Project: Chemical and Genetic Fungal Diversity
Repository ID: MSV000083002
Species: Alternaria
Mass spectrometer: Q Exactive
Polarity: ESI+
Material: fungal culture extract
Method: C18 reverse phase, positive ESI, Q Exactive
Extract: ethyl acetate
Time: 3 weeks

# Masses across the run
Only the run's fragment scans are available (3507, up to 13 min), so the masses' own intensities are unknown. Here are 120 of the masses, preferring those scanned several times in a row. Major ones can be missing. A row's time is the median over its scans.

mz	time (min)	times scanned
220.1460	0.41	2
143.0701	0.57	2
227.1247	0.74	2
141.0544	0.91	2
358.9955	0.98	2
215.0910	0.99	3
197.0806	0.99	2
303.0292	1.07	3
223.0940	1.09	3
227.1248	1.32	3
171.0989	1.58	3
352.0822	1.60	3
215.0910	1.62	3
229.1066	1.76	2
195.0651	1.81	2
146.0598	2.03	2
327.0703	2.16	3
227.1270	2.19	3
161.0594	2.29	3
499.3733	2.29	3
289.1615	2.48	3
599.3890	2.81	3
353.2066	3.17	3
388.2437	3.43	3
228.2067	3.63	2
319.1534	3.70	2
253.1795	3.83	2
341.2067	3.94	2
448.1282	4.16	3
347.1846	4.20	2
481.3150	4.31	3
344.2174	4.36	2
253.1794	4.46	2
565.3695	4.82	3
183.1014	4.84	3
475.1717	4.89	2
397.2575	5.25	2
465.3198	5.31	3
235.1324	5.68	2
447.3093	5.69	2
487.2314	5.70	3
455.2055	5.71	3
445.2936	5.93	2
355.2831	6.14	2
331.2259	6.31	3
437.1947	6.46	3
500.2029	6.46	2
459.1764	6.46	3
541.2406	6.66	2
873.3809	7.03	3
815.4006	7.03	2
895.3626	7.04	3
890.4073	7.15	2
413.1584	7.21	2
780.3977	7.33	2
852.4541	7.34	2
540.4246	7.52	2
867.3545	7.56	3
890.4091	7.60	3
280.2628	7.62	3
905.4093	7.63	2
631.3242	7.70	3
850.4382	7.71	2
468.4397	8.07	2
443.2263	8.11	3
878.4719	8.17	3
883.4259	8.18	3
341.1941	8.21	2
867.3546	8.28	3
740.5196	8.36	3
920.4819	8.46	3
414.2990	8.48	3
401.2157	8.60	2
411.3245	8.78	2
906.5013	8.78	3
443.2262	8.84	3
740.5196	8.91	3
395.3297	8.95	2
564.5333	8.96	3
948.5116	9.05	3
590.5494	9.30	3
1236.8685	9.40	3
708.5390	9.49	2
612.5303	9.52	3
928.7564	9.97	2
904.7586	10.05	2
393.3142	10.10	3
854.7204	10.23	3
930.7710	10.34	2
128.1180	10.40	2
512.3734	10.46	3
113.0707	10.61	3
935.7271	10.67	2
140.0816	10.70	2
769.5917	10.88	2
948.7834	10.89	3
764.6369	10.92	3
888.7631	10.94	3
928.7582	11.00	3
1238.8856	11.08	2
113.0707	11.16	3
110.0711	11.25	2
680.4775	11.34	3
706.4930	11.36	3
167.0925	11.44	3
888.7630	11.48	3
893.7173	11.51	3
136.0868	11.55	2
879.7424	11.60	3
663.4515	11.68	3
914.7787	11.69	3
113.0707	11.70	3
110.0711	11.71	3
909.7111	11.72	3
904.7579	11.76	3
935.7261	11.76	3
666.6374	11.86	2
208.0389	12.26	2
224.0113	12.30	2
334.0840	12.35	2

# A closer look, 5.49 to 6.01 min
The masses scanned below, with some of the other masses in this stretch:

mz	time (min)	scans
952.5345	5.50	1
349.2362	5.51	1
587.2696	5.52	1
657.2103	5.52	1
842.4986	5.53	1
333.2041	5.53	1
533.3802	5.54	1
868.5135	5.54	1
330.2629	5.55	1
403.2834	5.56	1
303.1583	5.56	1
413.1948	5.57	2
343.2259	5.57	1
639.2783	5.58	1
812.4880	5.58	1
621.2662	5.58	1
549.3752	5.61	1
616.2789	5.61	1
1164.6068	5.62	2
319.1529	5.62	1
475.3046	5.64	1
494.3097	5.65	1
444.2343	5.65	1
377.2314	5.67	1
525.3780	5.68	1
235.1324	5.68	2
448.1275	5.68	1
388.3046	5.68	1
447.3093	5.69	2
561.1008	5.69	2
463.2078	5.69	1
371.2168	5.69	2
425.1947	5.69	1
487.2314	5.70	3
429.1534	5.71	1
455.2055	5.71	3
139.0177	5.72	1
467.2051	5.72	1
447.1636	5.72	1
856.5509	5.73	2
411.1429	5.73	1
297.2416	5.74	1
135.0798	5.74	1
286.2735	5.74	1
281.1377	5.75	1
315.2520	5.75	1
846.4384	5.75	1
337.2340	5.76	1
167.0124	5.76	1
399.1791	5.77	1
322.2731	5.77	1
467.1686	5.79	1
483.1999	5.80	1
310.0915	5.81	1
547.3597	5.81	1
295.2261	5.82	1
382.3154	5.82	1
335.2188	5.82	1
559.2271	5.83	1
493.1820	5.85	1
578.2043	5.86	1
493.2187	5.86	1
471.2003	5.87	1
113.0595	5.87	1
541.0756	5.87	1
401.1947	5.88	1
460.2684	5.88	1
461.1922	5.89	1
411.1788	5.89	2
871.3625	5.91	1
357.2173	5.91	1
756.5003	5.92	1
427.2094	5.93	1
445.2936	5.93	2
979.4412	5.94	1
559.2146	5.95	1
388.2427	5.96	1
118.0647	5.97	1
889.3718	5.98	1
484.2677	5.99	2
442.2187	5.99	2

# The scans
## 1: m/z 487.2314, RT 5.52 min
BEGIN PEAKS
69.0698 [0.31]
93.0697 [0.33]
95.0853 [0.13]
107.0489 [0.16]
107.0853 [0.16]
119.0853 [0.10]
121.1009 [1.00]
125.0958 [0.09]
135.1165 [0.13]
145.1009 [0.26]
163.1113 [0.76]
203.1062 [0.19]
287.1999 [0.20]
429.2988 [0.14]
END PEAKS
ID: Likely formula C27H34O8 ([M+H]+, ion C27H35O8+).
Peaks:
  287.1999 = C19H27O2+
  203.1062 = C13H15O2+
  163.1113 = C11H15O+
  145.1009 = C11H13+
  135.1165 = C10H15+
  125.0958 = C8H13O+
  121.1009 = C9H13+
  119.0853 = C9H11+
  107.0853 = C8H11+
  107.0489 = C7H7O+
  95.0853 = C7H11+
  93.0697 = C7H9+
  69.0698 = C5H9+

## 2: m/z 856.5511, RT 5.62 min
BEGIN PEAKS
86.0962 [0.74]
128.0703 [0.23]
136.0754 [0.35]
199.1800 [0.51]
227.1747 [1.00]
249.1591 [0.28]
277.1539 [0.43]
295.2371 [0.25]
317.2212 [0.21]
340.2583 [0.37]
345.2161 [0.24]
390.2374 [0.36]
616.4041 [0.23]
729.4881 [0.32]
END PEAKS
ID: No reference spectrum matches. No confident formula. Fragments with one fitting formula: 136.0754 C8H10NO+, 128.0703 C6H10NO2+, 86.0962 C5H12N+.

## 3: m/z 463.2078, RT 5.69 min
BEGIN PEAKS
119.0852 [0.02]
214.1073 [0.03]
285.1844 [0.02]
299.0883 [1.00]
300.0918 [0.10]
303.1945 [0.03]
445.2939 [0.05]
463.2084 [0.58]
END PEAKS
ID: Tentative composition C26H32NaO6+.
Peaks:
  463.2084 = C26H32NaO6+ precursor
  299.0883 = C15H16NaO5+

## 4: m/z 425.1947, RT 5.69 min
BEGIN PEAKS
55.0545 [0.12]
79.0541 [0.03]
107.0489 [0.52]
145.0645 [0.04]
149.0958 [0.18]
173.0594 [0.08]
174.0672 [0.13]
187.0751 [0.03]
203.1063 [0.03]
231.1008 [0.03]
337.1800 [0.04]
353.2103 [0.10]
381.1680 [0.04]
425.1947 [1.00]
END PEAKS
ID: Composition C25H29O6+; not identified further. Possibly formed in the source.
Peaks:
  425.1947 = C25H29O6+ precursor
  381.1680 = C23H25O5+
  353.2103 = C23H29O3+
  337.1800 = C22H25O3+
  231.1008 = C14H15O3+
  203.1063 = C13H15O2+
  187.0751 = C12H11O2+
  174.0672 = C11H10O2+•
  173.0594 = C11H9O2+
  149.0958 = C10H13O+
  145.0645 = C10H9O+
  107.0489 = C7H7O+
  79.0541 = C6H7+
  55.0545 = C4H7+

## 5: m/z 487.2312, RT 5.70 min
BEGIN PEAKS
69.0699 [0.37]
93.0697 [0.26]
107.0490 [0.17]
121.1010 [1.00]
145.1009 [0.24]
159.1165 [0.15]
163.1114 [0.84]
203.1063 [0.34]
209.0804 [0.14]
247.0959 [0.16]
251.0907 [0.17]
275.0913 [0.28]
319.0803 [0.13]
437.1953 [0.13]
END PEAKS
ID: Composition C27H35O8+; not identified further.
Peaks:
  437.1953 = C26H29O6+
  319.0803 = C16H15O7+
  275.0913 = C15H15O5+
  251.0907 = C13H15O5+
  247.0959 = C14H15O4+
  209.0804 = C11H13O4+
  203.1063 = C13H15O2+
  163.1114 = C11H15O+
  159.1165 = C12H15+
  145.1009 = C11H13+
  121.1010 = C9H13+
  107.0490 = C7H7O+
  93.0697 = C7H9+
  69.0699 = C5H9+

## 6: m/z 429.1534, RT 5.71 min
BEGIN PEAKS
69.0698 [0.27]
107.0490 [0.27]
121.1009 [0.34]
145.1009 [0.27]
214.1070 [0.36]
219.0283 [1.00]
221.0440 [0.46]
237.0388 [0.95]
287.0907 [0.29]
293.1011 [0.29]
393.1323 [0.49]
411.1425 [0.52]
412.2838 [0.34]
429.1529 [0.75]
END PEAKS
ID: Composition C23H25O8+; not identified further.
Peaks:
  429.1529 = C23H25O8+ precursor
  411.1425 = C23H23O7+
  393.1323 = C23H21O6+
  293.1011 = C15H17O6+
  287.0907 = C16H15O5+
  237.0388 = C11H9O6+
  221.0440 = C11H9O5+
  219.0283 = C11H7O5+
  145.1009 = C11H13+
  121.1009 = C9H13+
  107.0490 = C7H7O+
  69.0698 = C5H9+

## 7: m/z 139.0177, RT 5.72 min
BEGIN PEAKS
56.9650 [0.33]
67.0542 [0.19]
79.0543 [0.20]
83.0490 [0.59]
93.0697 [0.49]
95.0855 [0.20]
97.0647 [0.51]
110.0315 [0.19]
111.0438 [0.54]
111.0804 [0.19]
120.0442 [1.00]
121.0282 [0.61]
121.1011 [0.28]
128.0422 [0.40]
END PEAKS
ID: Likely calcium adduct ion: CaC4H7N2O+. A better scan would help confirm this.

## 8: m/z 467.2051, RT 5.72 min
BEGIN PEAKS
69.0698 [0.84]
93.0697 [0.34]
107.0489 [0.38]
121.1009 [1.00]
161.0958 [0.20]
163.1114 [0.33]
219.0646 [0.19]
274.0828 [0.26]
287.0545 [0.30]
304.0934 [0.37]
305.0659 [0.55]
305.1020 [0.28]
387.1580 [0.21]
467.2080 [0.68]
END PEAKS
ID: Tentative composition C27H31O7+.
Peaks:
  467.2080 = C27H31O7+ precursor
  387.1580 = C25H23O4+
  305.1020 = C16H17O6+
  305.0659 = C15H13O7+
  304.0934 = C16H16O6+•
  287.0545 = C15H11O6+
  274.0828 = C15H14O5+•
  219.0646 = C12H11O4+
  163.1114 = C11H15O+
  161.0958 = C11H13O+
  121.1009 = C9H13+
  107.0489 = C7H7O+
  93.0697 = C7H9+
  69.0698 = C5H9+

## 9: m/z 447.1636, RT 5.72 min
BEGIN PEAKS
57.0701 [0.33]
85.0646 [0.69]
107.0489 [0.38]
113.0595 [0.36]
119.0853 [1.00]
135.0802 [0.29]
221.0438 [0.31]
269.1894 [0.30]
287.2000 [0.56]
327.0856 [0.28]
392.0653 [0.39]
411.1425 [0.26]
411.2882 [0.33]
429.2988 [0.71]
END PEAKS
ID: Reads as metal adduct ion.

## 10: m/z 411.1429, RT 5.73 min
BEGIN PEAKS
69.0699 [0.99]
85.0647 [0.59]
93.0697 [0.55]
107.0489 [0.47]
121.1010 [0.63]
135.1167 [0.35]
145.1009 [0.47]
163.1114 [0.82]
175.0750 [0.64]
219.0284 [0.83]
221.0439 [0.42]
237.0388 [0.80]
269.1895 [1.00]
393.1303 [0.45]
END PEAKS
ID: Composition C23H23O7+; not identified further.
Peaks:
  237.0388 = C11H9O6+
  221.0439 = C11H9O5+
  219.0284 = C11H7O5+
  175.0750 = C11H11O2+
  163.1114 = C11H15O+
  145.1009 = C11H13+
  135.1167 = C10H15+
  121.1010 = C9H13+
  107.0489 = C7H7O+
  93.0697 = C7H9+
  85.0647 = C5H9O+
  69.0699 = C5H9+

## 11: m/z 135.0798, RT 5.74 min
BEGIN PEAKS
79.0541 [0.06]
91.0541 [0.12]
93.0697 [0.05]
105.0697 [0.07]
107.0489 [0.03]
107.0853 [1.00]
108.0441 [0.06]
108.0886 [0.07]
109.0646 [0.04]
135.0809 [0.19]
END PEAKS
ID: Likely formula C9H10O ([M+H]+, ion C9H11O+). Likely class: Benzene and substituted derivatives.
Structure candidates for C9H10O [M+H]+, most likely first:
  3,4-Dimethylbenzaldehyde, Cc1ccc(C=O)cc1C 15%
  2,4-Dimethylbenzaldehyde, Cc1ccc(C=O)c(C)c1 7%
  3,5-Dimethylbenzaldehyde, Cc1cc(C)cc(C=O)c1 4%
  other 74%
Peaks:
  135.0809 = C9H11O+ precursor
  109.0646 = C7H9O+
  107.0853 = C8H11+
  105.0697 = C8H9+
  93.0697 = C7H9+
  91.0541 = C7H7+
  79.0541 = C6H7+

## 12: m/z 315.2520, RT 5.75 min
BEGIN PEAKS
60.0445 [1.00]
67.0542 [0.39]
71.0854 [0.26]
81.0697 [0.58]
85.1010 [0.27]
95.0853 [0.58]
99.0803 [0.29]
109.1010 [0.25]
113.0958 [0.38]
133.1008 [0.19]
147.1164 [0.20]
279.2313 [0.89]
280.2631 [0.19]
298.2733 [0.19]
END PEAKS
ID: Composition C18H35O4+; not identified further.
Peaks:
  279.2313 = C18H31O2+
  147.1164 = C11H15+
  133.1008 = C10H13+
  113.0958 = C7H13O+
  109.1010 = C8H13+
  99.0803 = C6H11O+
  95.0853 = C7H11+
  85.1010 = C6H13+
  81.0697 = C6H9+
  71.0854 = C5H11+
  67.0542 = C5H7+

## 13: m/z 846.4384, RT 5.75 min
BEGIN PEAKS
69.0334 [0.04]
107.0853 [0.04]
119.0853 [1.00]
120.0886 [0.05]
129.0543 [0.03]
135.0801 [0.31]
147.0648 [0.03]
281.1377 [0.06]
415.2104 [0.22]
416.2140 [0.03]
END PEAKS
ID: Tentatively Dimethyldibenzylidene sorbitol, Cc1ccc(C2OC3COC(c4ccc(C)c(C)c4)OC3C(C(O)CO)O2)cc1C or a related isomer (C24H30O6, [2M+NH4]+). This ion alone may not settle the call.
Peaks:
  415.2104 = C24H31O6+
  281.1377 = C15H21O5+
  135.0801 = C9H11O+
  119.0853 = C9H11+

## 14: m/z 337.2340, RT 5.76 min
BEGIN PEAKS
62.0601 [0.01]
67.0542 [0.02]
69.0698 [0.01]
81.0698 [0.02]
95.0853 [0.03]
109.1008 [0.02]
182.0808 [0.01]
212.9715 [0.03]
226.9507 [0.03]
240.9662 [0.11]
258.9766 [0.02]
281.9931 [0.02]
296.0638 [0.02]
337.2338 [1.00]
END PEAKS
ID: Tentative composition C18H34NaO4+.

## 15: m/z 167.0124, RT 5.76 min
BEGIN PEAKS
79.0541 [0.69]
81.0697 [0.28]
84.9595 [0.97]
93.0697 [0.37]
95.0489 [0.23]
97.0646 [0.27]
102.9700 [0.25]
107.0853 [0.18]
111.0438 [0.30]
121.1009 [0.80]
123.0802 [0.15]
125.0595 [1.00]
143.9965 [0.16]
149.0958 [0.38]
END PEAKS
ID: Likely calcium adduct ion: CaC5H7N2O2+. A better scan would help confirm this.

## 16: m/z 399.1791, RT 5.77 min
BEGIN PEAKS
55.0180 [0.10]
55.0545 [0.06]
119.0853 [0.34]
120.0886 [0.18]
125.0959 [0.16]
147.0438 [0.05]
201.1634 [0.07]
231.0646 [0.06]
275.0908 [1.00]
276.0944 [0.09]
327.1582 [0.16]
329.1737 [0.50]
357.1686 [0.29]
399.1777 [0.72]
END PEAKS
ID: Tentative composition C23H27O6+.
Peaks:
  399.1777 = C23H27O6+ precursor
  357.1686 = C21H25O5+
  329.1737 = C20H25O4+
  327.1582 = C20H23O4+
  275.0908 = C15H15O5+
  231.0646 = C13H11O4+
  201.1634 = C15H21+
  147.0438 = C9H7O2+
  125.0959 = C8H13O+
  119.0853 = C9H11+
  55.0545 = C4H7+
  55.0180 = C3H3O+

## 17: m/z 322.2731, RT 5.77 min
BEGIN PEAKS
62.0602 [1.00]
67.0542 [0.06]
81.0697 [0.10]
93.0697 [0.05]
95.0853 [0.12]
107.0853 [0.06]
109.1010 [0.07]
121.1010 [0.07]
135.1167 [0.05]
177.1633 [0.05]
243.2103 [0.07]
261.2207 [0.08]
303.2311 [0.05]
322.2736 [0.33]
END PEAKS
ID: Tentatively the lipid NAE 18:3 (C20H35NO2, [M+H]+).
Peaks:
  322.2736 = C20H36NO2+ precursor
  261.2207 = C18H29O+
  243.2103 = C18H27+
  177.1633 = C13H21+
  135.1167 = C10H15+
  121.1010 = C9H13+
  109.1010 = C8H13+
  107.0853 = C8H11+
  95.0853 = C7H11+
  93.0697 = C7H9+
  81.0697 = C6H9+
  67.0542 = C5H7+
  62.0602 = C2H8NO+

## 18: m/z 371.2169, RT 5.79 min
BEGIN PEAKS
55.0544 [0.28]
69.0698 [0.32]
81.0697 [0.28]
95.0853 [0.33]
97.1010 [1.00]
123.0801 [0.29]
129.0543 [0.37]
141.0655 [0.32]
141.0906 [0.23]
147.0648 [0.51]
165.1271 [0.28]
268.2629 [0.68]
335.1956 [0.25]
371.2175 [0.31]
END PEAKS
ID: Likely formula C21H32O4 ([M+Na]+, ion C21H32NaO4+). A better scan would help confirm this.
Peaks:
  371.2175 = C21H32NaO4+ precursor
  165.1271 = C11H17O+
  147.0648 = C6H11O4+
  141.0906 = C8H13O2+
  129.0543 = C6H9O3+
  123.0801 = C8H11O+
  97.1010 = C7H13+
  95.0853 = C7H11+
  81.0697 = C6H9+
  69.0698 = C5H9+
  55.0544 = C4H7+

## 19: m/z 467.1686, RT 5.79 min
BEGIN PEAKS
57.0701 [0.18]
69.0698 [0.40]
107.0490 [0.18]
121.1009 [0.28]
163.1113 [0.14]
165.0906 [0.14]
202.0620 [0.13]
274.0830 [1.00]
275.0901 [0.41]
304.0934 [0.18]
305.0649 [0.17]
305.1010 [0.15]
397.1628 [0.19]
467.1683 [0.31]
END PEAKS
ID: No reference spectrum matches. Candidate ion formulas, none certain: C26H27O8+ 0.90. Under C26H27O8+: assigned product ions: 397.1628 C23H25O6+, 305.1010 C16H17O6+, 305.0649 C15H13O7+, 275.0901 C15H15O5+, 165.0906 C10H13O2+, 163.1113 C11H15O+, 121.1009 C9H13+, 107.0490 C7H7O+, 69.0698 C5H9+, 57.0701 C4H9+.

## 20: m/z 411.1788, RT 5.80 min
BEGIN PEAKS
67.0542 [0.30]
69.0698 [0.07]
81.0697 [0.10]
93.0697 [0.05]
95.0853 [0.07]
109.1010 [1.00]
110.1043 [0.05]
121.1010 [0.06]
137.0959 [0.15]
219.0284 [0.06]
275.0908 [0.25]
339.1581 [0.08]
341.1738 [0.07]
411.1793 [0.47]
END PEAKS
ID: Tentative composition C24H27O6+.
Peaks:
  411.1793 = C24H27O6+ precursor
  341.1738 = C21H25O4+
  339.1581 = C21H23O4+
  275.0908 = C15H15O5+
  219.0284 = C11H7O5+
  137.0959 = C9H13O+
  121.1010 = C9H13+
  109.1010 = C8H13+
  95.0853 = C7H11+
  93.0697 = C7H9+
  81.0697 = C6H9+
  69.0698 = C5H9+
  67.0542 = C5H7+

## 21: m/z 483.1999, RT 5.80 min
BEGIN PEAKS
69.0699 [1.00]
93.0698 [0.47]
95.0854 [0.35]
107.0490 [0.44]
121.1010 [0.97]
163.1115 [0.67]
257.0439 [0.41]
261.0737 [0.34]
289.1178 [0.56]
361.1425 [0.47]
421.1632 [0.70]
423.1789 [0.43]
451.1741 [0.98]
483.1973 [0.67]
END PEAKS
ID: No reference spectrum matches. No confident formula. Losses from the precursor: CH4O to 451.1741, C2H4O2 to 423.1789. Fragments with one fitting formula: 163.1115 C11H15O+, 121.1010 C9H13+, 107.0490 C7H7O+, 95.0854 C7H11+, 93.0698 C7H9+, 69.0699 C5H9+.

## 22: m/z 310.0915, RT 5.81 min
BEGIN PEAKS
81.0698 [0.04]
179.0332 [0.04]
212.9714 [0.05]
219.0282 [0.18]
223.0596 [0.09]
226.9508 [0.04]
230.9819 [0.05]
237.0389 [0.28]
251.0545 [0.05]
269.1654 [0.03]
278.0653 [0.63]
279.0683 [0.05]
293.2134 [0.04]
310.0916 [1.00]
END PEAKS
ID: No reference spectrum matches. Candidate ion formulas, none certain: C14H16NO7+ 0.73. Under C14H16NO7+: assigned product ions: 278.0653 C13H12NO6+, 251.0545 C12H11O6+, 237.0389 C11H9O6+, 223.0596 C11H11O5+, 219.0282 C11H7O5+, 179.0332 C9H7O4+, 81.0698 C6H9+. Losses from the precursor: CH4O to 278.0653, C3H9NO2 to 219.0282.

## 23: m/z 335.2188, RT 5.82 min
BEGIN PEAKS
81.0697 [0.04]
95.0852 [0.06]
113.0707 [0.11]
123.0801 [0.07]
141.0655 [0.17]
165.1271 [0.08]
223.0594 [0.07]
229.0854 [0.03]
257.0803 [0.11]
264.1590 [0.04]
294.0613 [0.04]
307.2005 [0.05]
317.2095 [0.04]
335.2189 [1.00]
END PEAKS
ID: Composition C18H32NaO4+; not identified further. A better scan would help confirm this.

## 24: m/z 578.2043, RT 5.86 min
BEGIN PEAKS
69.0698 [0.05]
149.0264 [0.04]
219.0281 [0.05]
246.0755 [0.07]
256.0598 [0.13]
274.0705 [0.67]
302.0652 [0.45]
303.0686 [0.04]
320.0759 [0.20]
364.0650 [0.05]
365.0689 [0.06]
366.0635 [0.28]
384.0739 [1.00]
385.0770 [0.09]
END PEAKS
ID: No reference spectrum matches. Candidate ion formulas, none certain: C30H33N3O7P+ 0.09.

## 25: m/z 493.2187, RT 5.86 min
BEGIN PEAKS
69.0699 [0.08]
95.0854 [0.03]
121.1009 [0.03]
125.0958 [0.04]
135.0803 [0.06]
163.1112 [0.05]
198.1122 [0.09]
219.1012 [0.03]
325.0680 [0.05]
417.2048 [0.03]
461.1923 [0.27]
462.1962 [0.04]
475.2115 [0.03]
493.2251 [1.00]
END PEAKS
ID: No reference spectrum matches. No confident formula. Losses from the precursor: CH4O to 461.1923. Fragments with one fitting formula: 163.1112 C11H15O+, 135.0803 C9H11O+, 125.0958 C8H13O+, 121.1009 C9H13+, 95.0854 C7H11+, 69.0699 C5H9+.

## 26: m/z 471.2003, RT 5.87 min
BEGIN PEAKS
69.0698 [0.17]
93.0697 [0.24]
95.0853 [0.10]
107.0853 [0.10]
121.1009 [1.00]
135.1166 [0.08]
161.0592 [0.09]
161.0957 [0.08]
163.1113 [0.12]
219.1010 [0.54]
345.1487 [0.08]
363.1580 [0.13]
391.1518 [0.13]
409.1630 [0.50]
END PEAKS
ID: Likely formula C26H30O8 ([M+H]+, ion C26H31O8+).
Peaks:
  409.1630 = C24H25O6+
  391.1518 = C24H23O5+
  363.1580 = C23H23O4+
  345.1487 = C23H21O3+
  219.1010 = C13H15O3+
  163.1113 = C11H15O+
  161.0957 = C11H13O+
  161.0592 = C10H9O2+
  135.1166 = C10H15+
  121.1009 = C9H13+
  107.0853 = C8H11+
  95.0853 = C7H11+
  93.0697 = C7H9+
  69.0698 = C5H9+

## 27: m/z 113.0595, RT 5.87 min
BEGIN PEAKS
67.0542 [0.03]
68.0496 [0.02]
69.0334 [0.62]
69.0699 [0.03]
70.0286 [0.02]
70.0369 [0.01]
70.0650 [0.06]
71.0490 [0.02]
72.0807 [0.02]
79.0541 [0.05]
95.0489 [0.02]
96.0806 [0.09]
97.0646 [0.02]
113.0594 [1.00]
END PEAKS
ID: Tentatively (Hydroxyethyl)methacrylate, C=C(C)C(=O)OCCO (C6H10O3, [M+H-H2O]+).
Structure candidates for C6H10O3 [M+H-H2O]+, most likely first:
  (Hydroxyethyl)methacrylate, C=C(C)C(=O)OCCO 67%
  other 33%
Peaks:
  113.0594 = C6H9O2+ precursor
  69.0699 = C5H9+
  69.0334 = C4H5O+
  67.0542 = C5H7+

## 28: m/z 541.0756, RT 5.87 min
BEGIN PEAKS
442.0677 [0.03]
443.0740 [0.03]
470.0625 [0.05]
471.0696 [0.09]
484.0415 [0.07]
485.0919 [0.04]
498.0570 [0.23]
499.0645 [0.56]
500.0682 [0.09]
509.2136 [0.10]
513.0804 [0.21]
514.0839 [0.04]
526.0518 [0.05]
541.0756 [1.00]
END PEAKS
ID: Likely formula C29H16O11 ([M+H]+, ion C29H17O11+).
Peaks:
  541.0756 = C29H17O11+ precursor
  513.0804 = C28H17O10+
  499.0645 = C27H15O10+
  498.0570 = C27H14O10+•
  471.0696 = C26H15O9+
  443.0740 = C25H15O8+

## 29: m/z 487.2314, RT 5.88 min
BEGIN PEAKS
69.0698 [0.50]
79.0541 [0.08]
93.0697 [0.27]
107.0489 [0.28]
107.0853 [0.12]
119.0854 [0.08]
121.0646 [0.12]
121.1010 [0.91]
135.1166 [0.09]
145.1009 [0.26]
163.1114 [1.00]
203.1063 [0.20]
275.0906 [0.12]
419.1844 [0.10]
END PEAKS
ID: Likely formula C27H34O8 ([M+H]+, ion C27H35O8+).
Peaks:
  419.1844 = C26H27O5+
  275.0906 = C15H15O5+
  203.1063 = C13H15O2+
  163.1114 = C11H15O+
  145.1009 = C11H13+
  135.1166 = C10H15+
  121.1010 = C9H13+
  121.0646 = C8H9O+
  119.0854 = C9H11+
  107.0853 = C8H11+
  107.0489 = C7H7O+
  93.0697 = C7H9+
  79.0541 = C6H7+
  69.0698 = C5H9+

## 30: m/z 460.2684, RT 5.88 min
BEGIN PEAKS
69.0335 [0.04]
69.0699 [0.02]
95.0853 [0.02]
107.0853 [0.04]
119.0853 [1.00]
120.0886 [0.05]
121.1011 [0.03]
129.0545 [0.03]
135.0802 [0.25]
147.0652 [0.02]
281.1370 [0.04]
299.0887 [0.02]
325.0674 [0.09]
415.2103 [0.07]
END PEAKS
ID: Tentative composition C26H38NO6+. A better scan would help confirm this.
Peaks:
  415.2103 = C24H31O6+
  281.1370 = C15H21O5+
  135.0802 = C9H11O+
  119.0853 = C9H11+
  107.0853 = C8H11+

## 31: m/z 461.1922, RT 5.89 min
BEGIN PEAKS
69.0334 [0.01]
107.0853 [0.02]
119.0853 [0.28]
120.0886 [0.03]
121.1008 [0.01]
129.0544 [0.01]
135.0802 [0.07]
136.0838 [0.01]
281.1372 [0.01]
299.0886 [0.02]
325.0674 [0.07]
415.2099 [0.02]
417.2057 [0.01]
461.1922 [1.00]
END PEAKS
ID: Likely formula C26H30O6 ([M+Na]+, ion C26H30NaO6+). A better scan would help confirm this.
Peaks:
  461.1922 = C26H30NaO6+ precursor
  325.0674 = C16H14NaO6+
  299.0886 = C15H16NaO5+
  135.0802 = C9H11O+
  119.0853 = C9H11+
  107.0853 = C8H11+
  69.0334 = C4H5O+

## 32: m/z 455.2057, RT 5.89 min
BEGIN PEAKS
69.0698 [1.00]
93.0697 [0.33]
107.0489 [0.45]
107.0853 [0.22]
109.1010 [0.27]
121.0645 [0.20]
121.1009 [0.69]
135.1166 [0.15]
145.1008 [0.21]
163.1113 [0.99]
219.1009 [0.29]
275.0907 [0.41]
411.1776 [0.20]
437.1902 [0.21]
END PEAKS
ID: Tentatively Bulgarialactone D, CCC(C)C=CC=CC=CC(=O)C=C(O)C1=C2CC3=C(COC(CO)C3)C(=O)C2(C)OC1=O or a related isomer (C26H30O7, [M+H]+).
Structure candidates for C26H30O7 [M+H]+, most likely first:
  Bulgarialactone D, CCC(C)C=CC=CC=CC(=O)C=C(O)C1=C2CC3=C(COC(CO)C3)C(=O)C2(C)OC1=O 38%
  other 62%
Peaks:
  275.0907 = C15H15O5+
  219.1009 = C13H15O3+
  163.1113 = C11H15O+
  145.1008 = C11H13+
  135.1166 = C10H15+
  121.1009 = C9H13+
  121.0645 = C8H9O+
  109.1010 = C8H13+
  107.0853 = C8H11+
  107.0489 = C7H7O+
  93.0697 = C7H9+
  69.0698 = C5H9+

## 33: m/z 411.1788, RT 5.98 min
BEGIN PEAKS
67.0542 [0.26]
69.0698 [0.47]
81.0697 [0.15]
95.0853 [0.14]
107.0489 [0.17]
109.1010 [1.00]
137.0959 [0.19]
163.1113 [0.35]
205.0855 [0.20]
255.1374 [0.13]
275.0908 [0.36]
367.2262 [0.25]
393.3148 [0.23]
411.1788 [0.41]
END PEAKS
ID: Tentative composition C24H27O6+.
Peaks:
  411.1788 = C24H27O6+ precursor
  275.0908 = C15H15O5+
  255.1374 = C17H19O2+
  205.0855 = C12H13O3+
  163.1113 = C11H15O+
  137.0959 = C9H13O+
  109.1010 = C8H13+
  107.0489 = C7H7O+
  95.0853 = C7H11+
  81.0697 = C6H9+
  69.0698 = C5H9+
  67.0542 = C5H7+

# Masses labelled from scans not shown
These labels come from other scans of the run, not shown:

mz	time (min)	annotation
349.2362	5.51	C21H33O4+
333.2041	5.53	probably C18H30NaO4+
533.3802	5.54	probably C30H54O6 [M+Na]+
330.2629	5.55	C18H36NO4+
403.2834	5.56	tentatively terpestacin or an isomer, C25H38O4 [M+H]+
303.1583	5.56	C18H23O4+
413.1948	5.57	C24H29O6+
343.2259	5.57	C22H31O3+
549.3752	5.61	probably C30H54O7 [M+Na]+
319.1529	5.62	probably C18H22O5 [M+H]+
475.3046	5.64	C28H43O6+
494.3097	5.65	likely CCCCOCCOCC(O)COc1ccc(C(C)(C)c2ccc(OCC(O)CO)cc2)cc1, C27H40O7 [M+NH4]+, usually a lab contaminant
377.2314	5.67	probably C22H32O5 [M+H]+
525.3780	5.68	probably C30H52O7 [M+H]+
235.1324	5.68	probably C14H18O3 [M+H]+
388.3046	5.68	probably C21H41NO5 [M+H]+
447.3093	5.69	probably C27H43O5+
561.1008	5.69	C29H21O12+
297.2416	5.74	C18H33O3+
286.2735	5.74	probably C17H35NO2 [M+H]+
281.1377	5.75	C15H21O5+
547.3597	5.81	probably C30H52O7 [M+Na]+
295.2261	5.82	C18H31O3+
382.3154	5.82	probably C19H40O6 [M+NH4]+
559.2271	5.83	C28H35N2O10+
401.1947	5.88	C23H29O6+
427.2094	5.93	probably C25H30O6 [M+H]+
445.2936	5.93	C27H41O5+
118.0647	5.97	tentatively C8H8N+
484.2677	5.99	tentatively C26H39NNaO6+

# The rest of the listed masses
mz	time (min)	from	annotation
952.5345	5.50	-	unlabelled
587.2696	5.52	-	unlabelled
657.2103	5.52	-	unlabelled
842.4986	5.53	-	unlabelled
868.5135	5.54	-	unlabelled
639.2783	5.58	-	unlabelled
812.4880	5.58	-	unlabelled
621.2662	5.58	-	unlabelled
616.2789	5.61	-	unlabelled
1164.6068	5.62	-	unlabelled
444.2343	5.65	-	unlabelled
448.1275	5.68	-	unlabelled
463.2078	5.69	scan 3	tentatively C26H32NaO6+
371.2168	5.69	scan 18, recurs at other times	probably C21H32O4 [M+Na]+ (perhaps background, or a peak's tail)
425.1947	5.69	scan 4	C25H29O6+
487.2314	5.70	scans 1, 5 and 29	probably C27H34O8 [M+H]+
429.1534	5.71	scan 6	C23H25O8+
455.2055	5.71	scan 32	tentatively Bulgarialactone D or an isomer, C26H30O7 [M+H]+
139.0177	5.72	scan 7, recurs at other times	probably a calcium adduct ion (perhaps background, or a peak's tail)
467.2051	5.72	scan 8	tentatively C27H31O7+
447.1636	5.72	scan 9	probably a metal adduct ion
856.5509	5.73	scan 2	unlabelled
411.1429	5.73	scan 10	C23H23O7+
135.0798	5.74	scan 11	probably C9H10O [M+H]+
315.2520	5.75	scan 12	C18H35O4+
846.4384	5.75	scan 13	tentatively Dimethyldibenzylidene sorbitol or an isomer, C24H30O6 [2M+NH4]+
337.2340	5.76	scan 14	tentatively C18H34NaO4+
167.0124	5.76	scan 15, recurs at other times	probably a calcium adduct ion (perhaps background, or a peak's tail)
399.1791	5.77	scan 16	tentatively C23H27O6+
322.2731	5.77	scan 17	tentatively NAE 18:3, C20H35NO2 [M+H]+
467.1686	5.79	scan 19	unlabelled
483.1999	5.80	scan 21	unlabelled
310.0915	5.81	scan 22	unlabelled
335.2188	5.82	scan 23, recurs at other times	probably C18H32NaO4+ (perhaps background, or a peak's tail)
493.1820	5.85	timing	probably [M+Na]+ of the molecule that gives 471.2003 (C26H30O8)
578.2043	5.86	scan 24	unlabelled
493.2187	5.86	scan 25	unlabelled
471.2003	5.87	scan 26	probably C26H30O8 [M+H]+
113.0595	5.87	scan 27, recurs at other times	tentatively (Hydroxyethyl)methacrylate, C6H10O3 [M+H-H2O]+, usually a lab contaminant (perhaps background, or a peak's tail)
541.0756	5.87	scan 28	probably C29H16O11 [M+H]+
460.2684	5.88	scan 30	tentatively C26H38NO6+
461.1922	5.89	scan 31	probably C26H30O6 [M+Na]+
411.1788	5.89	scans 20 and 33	tentatively C24H27O6+
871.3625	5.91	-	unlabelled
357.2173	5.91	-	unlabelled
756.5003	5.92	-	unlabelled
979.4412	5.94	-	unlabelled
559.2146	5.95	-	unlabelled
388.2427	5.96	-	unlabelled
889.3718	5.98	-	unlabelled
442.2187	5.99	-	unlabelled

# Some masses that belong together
- At 5.87 min, 2 masses probably come from one molecule, C26H30O8: 471.2003 [M+H]+ and 493.1820 [M+Na]+.